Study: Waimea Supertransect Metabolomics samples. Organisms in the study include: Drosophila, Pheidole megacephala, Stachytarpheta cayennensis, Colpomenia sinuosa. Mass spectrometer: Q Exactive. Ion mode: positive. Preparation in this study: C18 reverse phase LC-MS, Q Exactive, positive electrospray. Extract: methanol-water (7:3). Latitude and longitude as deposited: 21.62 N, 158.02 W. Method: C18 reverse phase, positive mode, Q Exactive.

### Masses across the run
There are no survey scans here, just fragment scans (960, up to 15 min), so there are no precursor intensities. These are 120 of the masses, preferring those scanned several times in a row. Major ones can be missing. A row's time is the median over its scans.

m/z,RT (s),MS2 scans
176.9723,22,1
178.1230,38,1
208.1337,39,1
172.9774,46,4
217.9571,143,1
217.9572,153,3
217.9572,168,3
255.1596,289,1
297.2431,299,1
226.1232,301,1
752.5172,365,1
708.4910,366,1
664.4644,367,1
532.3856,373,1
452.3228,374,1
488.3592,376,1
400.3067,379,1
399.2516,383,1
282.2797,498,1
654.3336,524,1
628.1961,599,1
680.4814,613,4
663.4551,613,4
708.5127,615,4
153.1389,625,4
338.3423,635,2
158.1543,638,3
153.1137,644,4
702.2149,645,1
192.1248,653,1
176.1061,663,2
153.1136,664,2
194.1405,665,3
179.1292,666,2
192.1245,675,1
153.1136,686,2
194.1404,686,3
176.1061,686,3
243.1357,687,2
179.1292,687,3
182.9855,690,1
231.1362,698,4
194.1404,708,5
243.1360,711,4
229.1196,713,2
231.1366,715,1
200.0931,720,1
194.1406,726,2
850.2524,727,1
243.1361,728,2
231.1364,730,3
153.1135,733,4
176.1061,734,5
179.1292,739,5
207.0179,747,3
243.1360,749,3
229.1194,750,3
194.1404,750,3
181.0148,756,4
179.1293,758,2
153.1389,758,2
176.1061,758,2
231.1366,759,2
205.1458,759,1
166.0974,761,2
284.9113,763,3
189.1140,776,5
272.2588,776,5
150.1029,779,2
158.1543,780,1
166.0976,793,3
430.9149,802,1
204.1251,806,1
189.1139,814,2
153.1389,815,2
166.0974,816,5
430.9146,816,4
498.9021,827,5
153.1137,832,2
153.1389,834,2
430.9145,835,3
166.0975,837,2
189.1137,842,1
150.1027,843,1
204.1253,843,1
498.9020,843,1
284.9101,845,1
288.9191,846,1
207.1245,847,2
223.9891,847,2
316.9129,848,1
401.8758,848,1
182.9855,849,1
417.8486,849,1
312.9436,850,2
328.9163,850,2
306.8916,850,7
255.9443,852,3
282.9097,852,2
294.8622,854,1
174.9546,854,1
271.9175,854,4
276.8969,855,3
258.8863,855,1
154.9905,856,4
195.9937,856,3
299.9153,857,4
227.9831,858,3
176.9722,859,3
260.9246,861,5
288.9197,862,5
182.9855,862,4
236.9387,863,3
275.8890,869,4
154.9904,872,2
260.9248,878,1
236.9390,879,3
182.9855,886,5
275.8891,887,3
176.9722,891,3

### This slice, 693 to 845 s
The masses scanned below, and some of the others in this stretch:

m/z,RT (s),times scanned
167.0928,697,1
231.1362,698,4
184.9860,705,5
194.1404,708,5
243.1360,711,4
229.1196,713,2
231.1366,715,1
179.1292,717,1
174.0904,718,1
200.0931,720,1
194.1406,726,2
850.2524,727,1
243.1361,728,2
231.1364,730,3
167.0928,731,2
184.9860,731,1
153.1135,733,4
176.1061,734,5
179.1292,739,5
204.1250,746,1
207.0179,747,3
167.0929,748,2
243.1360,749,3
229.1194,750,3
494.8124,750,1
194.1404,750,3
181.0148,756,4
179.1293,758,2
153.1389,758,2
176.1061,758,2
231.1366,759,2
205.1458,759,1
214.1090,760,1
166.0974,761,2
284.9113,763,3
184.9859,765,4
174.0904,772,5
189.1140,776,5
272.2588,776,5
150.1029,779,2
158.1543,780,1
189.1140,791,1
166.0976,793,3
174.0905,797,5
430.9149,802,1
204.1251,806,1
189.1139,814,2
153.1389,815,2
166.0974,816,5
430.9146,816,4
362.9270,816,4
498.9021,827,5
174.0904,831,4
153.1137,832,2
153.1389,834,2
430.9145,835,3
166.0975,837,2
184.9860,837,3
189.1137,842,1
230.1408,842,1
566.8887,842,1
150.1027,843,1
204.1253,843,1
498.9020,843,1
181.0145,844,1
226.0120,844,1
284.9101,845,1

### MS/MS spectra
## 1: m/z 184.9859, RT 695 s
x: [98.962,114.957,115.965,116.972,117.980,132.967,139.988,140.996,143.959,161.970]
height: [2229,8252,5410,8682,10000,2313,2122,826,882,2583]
Likely inorganic or metal-containing ion.

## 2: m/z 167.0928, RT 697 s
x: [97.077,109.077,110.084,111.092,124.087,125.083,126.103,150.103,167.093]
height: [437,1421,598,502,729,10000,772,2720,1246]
C7H11N4O+; most likely C7H10N4O as [M+H]+. No structure assigned.
Candidates for C7H10N4O [M+H]+, with the chance of each: 9% CC(=O)Nc1nc(C)nc(C)n1 (in silico); 5% CC(=O)Nc1nnc(C)c(C)n1 (in silico); 4% N-(4-amino-2-methylpyrimidin-5-yl)acetamide, CC(=O)Nc1cnc(C)nc1N; 82% not listed
Annotated peaks: 97.077: C5H9N2+ (C2H2N2O lost); 109.077: C6H9N2+ (CH2N2O lost); 111.092: C6H11N2+ (CN2O lost); 124.087: C6H10N3+ (HNCO lost); 125.083: C5H9N4+ (C2H2O lost); 167.093: C7H11N4O+ (precursor)

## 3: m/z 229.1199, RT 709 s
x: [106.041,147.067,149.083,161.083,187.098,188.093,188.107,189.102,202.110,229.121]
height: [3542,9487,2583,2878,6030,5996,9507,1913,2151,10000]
Best ion formula, uncertain: C11H13N6+.
Annotated peaks: 106.041: C5H4N3+ (C6H9N3 lost); 147.067: C7H7N4+ (C4H6N2 lost); 149.083: C7H9N4+ (C4H4N2 lost); 161.083: C8H9N4+ (C3H4N2 lost); 187.098: C10H11N4+ (CH2N2 lost); 188.093: C9H10N5+ (C2H3N lost); 188.107: C10H12N4+•; 202.110: C10H12N5+ (HCN lost); 229.121: C11H13N6+ (precursor)

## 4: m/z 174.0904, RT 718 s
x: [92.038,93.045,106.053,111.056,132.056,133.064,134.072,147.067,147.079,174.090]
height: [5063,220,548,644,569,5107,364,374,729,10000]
Losses from the precursor: HCN to 147.079. Fragments with one fitting formula: 147.067 C7H7N4+, 134.072 C7H8N3+, 132.056 C7H6N3+. Formula: undetermined. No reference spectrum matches.

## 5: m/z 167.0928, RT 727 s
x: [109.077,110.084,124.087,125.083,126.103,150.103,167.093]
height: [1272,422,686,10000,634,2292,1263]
C7H11N4O+; most likely C7H10N4O as [M+H]+. No structure assigned. Class: Organonitrogen compounds.
Candidates for C7H10N4O [M+H]+, with the chance of each: 9% CC(=O)Nc1nc(C)nc(C)n1 (in silico); 5% CC(=O)Nc1nnc(C)c(C)n1 (in silico); 4% N-(4-amino-2-methylpyrimidin-5-yl)acetamide, CC(=O)Nc1cnc(C)nc1N; 82% not listed
Annotated peaks: 109.077: C6H9N2+ (CH2N2O lost); 124.087: C6H10N3+ (HNCO lost); 125.083: C5H9N4+ (C2H2O lost); 167.093: C7H11N4O+ (precursor)

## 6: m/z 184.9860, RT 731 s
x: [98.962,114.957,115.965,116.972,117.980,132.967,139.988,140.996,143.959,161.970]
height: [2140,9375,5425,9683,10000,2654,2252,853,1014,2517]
Likely inorganic or metal-containing ion.

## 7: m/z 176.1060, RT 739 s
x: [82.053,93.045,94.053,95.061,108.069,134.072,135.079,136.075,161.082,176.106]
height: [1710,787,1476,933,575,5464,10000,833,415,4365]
Fragments with one fitting formula: 134.072 C7H8N3+. Formula: undetermined. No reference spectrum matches.

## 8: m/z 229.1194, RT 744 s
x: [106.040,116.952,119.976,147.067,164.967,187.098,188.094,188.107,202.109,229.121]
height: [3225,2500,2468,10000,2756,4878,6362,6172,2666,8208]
Best ion formula, uncertain: C11H13N6+.
Annotated peaks: 106.040: C5H4N3+ (C6H9N3 lost); 147.067: C7H7N4+ (C4H6N2 lost); 187.098: C10H11N4+ (CH2N2 lost); 188.094: C9H10N5+ (C2H3N lost); 188.107: C10H12N4+•; 229.121: C11H13N6+ (precursor)

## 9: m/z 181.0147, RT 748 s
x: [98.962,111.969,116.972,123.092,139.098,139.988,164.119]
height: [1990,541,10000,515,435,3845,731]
Likely inorganic or metal-containing ion.

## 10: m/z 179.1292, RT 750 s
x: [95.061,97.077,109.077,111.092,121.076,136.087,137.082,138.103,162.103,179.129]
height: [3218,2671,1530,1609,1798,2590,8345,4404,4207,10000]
Composition C9H15N4+; not identified further. This scan alone may not settle the call.
Annotated peaks: 95.061: C5H7N2+ (C4H8N2 lost); 97.077: C5H9N2+ (C4H6N2 lost); 109.077: C6H9N2+ (C3H6N2 lost); 111.092: C6H11N2+ (C3H4N2 lost); 121.076: C7H9N2+ (C2H6N2 lost); 136.087: C7H10N3+ (C2H5N lost); 137.082: C6H9N4+ (C3H6 lost); 138.103: C7H12N3+ (C2H3N lost); 162.103: C9H12N3+ (NH3 lost); 179.129: C9H15N4+ (precursor)

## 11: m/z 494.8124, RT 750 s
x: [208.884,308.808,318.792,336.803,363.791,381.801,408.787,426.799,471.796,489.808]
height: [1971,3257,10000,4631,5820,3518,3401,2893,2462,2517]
Likely inorganic or metal-containing ion.

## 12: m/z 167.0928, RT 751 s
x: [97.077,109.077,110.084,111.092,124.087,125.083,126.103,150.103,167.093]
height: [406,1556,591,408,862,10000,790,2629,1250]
C7H11N4O+; most likely C7H10N4O as [M+H]+. No structure assigned. Class: Organonitrogen compounds.
Candidates for C7H10N4O [M+H]+, with the chance of each: 9% CC(=O)Nc1nc(C)nc(C)n1 (in silico); 5% CC(=O)Nc1nnc(C)c(C)n1 (in silico); 4% N-(4-amino-2-methylpyrimidin-5-yl)acetamide, CC(=O)Nc1cnc(C)nc1N; 82% not listed
Annotated peaks: 97.077: C5H9N2+ (C2H2N2O lost); 109.077: C6H9N2+ (CH2N2O lost); 111.092: C6H11N2+ (CN2O lost); 124.087: C6H10N3+ (HNCO lost); 125.083: C5H9N4+ (C2H2O lost); 167.093: C7H11N4O+ (precursor)

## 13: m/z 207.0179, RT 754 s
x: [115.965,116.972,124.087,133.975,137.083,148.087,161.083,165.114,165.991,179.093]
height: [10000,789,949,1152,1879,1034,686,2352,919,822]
Formula: undetermined. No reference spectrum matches.

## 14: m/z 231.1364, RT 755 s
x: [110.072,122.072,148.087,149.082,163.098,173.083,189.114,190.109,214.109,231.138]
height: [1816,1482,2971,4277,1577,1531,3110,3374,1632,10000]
Fragments with one fitting formula: 173.083 C9H9N4+, 163.098 C8H11N4+, 148.087 C8H10N3+, 122.072 C6H8N3+, 110.072 C5H8N3+. Formula: undetermined. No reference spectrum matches.

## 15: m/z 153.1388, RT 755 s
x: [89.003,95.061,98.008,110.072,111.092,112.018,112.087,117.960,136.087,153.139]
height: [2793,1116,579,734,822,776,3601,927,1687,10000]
Best ion formula, uncertain: C9H17N2+. The call may need more than this one scan.

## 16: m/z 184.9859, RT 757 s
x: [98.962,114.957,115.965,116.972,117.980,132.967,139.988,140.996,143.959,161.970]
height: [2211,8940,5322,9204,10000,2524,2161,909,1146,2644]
Likely inorganic or metal-containing ion.

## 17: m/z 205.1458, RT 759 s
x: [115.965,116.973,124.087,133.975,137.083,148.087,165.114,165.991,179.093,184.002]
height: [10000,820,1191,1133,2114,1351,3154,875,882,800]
Losses from the precursor: C5H8 to 137.083. Fragments with one fitting formula: 148.087 C8H10N3+, 137.083 C6H9N4+, 124.087 C6H10N3+. Formula: undetermined. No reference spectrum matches.

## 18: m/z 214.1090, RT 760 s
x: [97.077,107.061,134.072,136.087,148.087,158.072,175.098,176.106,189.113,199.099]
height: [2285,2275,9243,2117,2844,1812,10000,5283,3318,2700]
C11H12N5+; most likely C11H11N5 as [M+H]+. No structure assigned. This scan alone may not settle the call.
Annotated peaks: 97.077: C5H9N2+ (C6H3N3 lost); 107.061: C6H7N2+ (C5H5N3 lost); 134.072: C7H8N3+ (C4H4N2 lost); 136.087: C7H10N3+ (C4H2N2 lost); 148.087: C8H10N3+ (C3H2N2 lost); 158.072: C9H8N3+ (C2H4N2 lost); 175.098: C9H11N4+ (C2HN lost)

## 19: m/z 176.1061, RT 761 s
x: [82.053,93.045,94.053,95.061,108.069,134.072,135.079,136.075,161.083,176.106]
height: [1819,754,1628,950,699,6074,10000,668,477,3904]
Fragments with one fitting formula: 134.072 C7H8N3+. Formula: undetermined. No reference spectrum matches.

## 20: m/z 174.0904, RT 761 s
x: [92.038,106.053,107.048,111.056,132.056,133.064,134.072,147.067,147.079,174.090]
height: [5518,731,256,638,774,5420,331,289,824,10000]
Losses from the precursor: HCN to 147.079. Fragments with one fitting formula: 147.067 C7H7N4+, 134.072 C7H8N3+, 132.056 C7H6N3+. Formula: undetermined. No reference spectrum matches.

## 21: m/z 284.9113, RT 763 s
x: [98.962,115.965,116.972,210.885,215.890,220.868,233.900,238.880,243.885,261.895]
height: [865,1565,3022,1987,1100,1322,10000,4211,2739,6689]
Likely inorganic or metal-containing ion.

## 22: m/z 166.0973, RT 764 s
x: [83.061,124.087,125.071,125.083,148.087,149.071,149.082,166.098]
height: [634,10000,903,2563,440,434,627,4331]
C8H12N3O+; most likely C8H11N3O as [M+H]+. No structure assigned.
Candidates for C8H11N3O [M+H]+, with the chance of each: 9% N-(2,5-dimethylpyrimidin-4-yl)acetamide, CC(=O)Nc1nc(C)ncc1C (in silico); 4% CC(=O)Nc1cnc(C)nc1C (in silico); 4% CC(=O)Nc1nc(C)cnc1C (in silico); 83% not listed
Annotated peaks: 83.061: C4H7N2+ (C4H5NO lost); 124.087: C6H10N3+ (C2H2O lost); 125.071: C6H9N2O+ (C2H3N lost); 148.087: C8H10N3+ (H2O lost); 149.071: C8H9N2O+ (NH3 lost); 166.098: C8H12N3O+ (precursor)

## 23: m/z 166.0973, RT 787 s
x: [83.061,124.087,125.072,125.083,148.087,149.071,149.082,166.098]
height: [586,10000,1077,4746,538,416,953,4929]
C8H12N3O+; most likely C8H11N3O as [M+H]+. No structure assigned.
Candidates for C8H11N3O [M+H]+, with the chance of each: 9% N-(2,5-dimethylpyrimidin-4-yl)acetamide, CC(=O)Nc1nc(C)ncc1C (in silico); 4% CC(=O)Nc1cnc(C)nc1C (in silico); 4% CC(=O)Nc1nc(C)cnc1C (in silico); 83% not listed
Annotated peaks: 83.061: C4H7N2+ (C4H5NO lost); 124.087: C6H10N3+ (C2H2O lost); 125.072: C6H9N2O+ (C2H3N lost); 148.087: C8H10N3+ (H2O lost); 149.071: C8H9N2O+ (NH3 lost); 166.098: C8H12N3O+ (precursor)

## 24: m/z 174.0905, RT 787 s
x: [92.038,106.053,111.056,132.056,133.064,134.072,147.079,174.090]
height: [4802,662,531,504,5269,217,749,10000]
Losses from the precursor: HCN to 147.079. Fragments with one fitting formula: 132.056 C7H6N3+. Formula: undetermined. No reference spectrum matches.

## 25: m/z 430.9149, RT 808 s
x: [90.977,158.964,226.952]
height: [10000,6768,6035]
Likely salt cluster ion.

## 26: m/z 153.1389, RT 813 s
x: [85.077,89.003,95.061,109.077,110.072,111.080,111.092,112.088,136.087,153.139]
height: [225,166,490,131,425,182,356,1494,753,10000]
Composition C9H17N2+; not identified further. This scan alone may not settle the call.

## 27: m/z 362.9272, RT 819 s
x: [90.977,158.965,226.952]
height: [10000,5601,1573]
Likely salt cluster ion.

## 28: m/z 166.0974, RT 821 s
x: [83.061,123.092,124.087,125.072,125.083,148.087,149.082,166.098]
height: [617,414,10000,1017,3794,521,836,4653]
C8H12N3O+; most likely C8H11N3O as [M+H]+. No structure assigned.
Candidates for C8H11N3O [M+H]+, with the chance of each: 9% N-(2,5-dimethylpyrimidin-4-yl)acetamide, CC(=O)Nc1nc(C)ncc1C (in silico); 4% CC(=O)Nc1cnc(C)nc1C (in silico); 4% CC(=O)Nc1nc(C)cnc1C (in silico); 83% not listed
Annotated peaks: 83.061: C4H7N2+ (C4H5NO lost); 123.092: C7H11N2+ (HNCO lost); 124.087: C6H10N3+ (C2H2O lost); 125.072: C6H9N2O+ (C2H3N lost); 148.087: C8H10N3+ (H2O lost); 166.098: C8H12N3O+ (precursor)

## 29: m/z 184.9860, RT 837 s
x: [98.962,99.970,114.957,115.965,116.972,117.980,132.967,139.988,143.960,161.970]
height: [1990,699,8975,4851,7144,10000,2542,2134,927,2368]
Likely inorganic or metal-containing ion.

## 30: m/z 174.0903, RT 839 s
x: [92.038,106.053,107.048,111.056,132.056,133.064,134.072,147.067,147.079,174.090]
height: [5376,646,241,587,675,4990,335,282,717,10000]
Losses from the precursor: HCN to 147.079. Fragments with one fitting formula: 147.067 C7H7N4+, 134.072 C7H8N3+, 132.056 C7H6N3+. Formula: undetermined. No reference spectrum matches.

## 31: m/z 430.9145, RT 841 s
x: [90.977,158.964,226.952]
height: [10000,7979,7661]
Likely salt cluster ion.

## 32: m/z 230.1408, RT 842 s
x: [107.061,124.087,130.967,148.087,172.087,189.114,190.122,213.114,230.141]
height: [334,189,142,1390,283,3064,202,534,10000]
Best ion formula, uncertain: C12H16N5+.
Annotated peaks: 107.061: C6H7N2+ (C6H9N3 lost); 124.087: C6H10N3+ (C6H6N2 lost); 148.087: C8H10N3+ (C4H6N2 lost); 172.087: C10H10N3+ (C2H6N2 lost); 189.114: C10H13N4+ (C2H3N lost); 213.114: C12H13N4+ (NH3 lost); 230.141: C12H16N5+ (precursor)

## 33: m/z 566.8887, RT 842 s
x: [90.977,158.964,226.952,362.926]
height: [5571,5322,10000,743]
Likely salt cluster ion.

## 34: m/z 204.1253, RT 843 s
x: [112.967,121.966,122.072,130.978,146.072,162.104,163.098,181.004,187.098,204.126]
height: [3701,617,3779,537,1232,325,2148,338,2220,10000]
Best ion formula, uncertain: C10H14N5+.
Annotated peaks: 122.072: C6H8N3+ (C4H6N2 lost); 146.072: C8H8N3+ (C2H6N2 lost); 162.104: C9H12N3+ (CH2N2 lost); 163.098: C8H11N4+ (C2H3N lost); 187.098: C10H11N4+ (NH3 lost); 204.126: C10H14N5+ (precursor)

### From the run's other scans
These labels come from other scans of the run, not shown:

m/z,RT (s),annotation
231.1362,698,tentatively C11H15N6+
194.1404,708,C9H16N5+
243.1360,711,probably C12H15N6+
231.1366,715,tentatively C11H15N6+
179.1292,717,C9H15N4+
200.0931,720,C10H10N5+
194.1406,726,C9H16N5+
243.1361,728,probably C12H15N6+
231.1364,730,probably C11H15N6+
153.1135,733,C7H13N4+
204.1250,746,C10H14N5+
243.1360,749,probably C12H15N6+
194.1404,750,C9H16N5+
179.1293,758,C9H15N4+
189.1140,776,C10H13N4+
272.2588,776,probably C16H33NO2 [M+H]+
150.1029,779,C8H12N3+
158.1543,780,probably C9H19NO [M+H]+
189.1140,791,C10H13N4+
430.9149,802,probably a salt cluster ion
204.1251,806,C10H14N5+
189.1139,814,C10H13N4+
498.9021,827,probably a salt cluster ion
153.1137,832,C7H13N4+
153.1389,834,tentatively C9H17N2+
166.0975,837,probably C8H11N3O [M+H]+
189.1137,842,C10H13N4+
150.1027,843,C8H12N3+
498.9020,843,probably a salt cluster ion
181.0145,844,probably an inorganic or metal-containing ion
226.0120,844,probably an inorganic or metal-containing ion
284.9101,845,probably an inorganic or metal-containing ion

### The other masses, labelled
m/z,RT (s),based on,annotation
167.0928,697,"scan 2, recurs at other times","probably C7H10N4O [M+H]+ (perhaps background, or a peak's tail)"
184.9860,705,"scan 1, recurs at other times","probably an inorganic or metal-containing ion (perhaps background, or a peak's tail)"
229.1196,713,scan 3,tentatively C11H13N6+
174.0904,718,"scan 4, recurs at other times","unlabelled (perhaps background, or a peak's tail)"
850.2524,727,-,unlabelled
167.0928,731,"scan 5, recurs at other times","probably C7H10N4O [M+H]+ (perhaps background, or a peak's tail)"
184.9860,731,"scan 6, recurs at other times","probably an inorganic or metal-containing ion (perhaps background, or a peak's tail)"
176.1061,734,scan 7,unlabelled
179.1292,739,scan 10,probably C9H15N4+
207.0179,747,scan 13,unlabelled
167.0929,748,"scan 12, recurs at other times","probably C7H10N4O [M+H]+ (perhaps background, or a peak's tail)"
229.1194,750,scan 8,tentatively C11H13N6+
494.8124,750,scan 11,probably an inorganic or metal-containing ion
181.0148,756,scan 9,probably an inorganic or metal-containing ion
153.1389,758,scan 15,tentatively C9H17N2+
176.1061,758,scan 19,unlabelled
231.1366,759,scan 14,unlabelled
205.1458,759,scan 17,unlabelled
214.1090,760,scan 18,probably C11H11N5 [M+H]+
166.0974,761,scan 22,probably C8H11N3O [M+H]+
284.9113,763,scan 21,probably an inorganic or metal-containing ion
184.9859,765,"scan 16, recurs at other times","probably an inorganic or metal-containing ion (perhaps background, or a peak's tail)"
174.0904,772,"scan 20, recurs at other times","unlabelled (perhaps background, or a peak's tail)"
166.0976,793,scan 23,probably C8H11N3O [M+H]+
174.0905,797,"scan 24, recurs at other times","unlabelled (perhaps background, or a peak's tail)"
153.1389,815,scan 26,probably C9H17N2+
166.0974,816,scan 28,probably C8H11N3O [M+H]+
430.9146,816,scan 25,probably a salt cluster ion
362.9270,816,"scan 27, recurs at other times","probably a salt cluster ion (perhaps background, or a peak's tail)"
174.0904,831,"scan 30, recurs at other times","unlabelled (perhaps background, or a peak's tail)"
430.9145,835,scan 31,probably a salt cluster ion
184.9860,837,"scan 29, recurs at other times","probably an inorganic or metal-containing ion (perhaps background, or a peak's tail)"
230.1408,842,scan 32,tentatively C12H16N5+
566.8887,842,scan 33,probably a salt cluster ion
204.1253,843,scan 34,tentatively C10H14N5+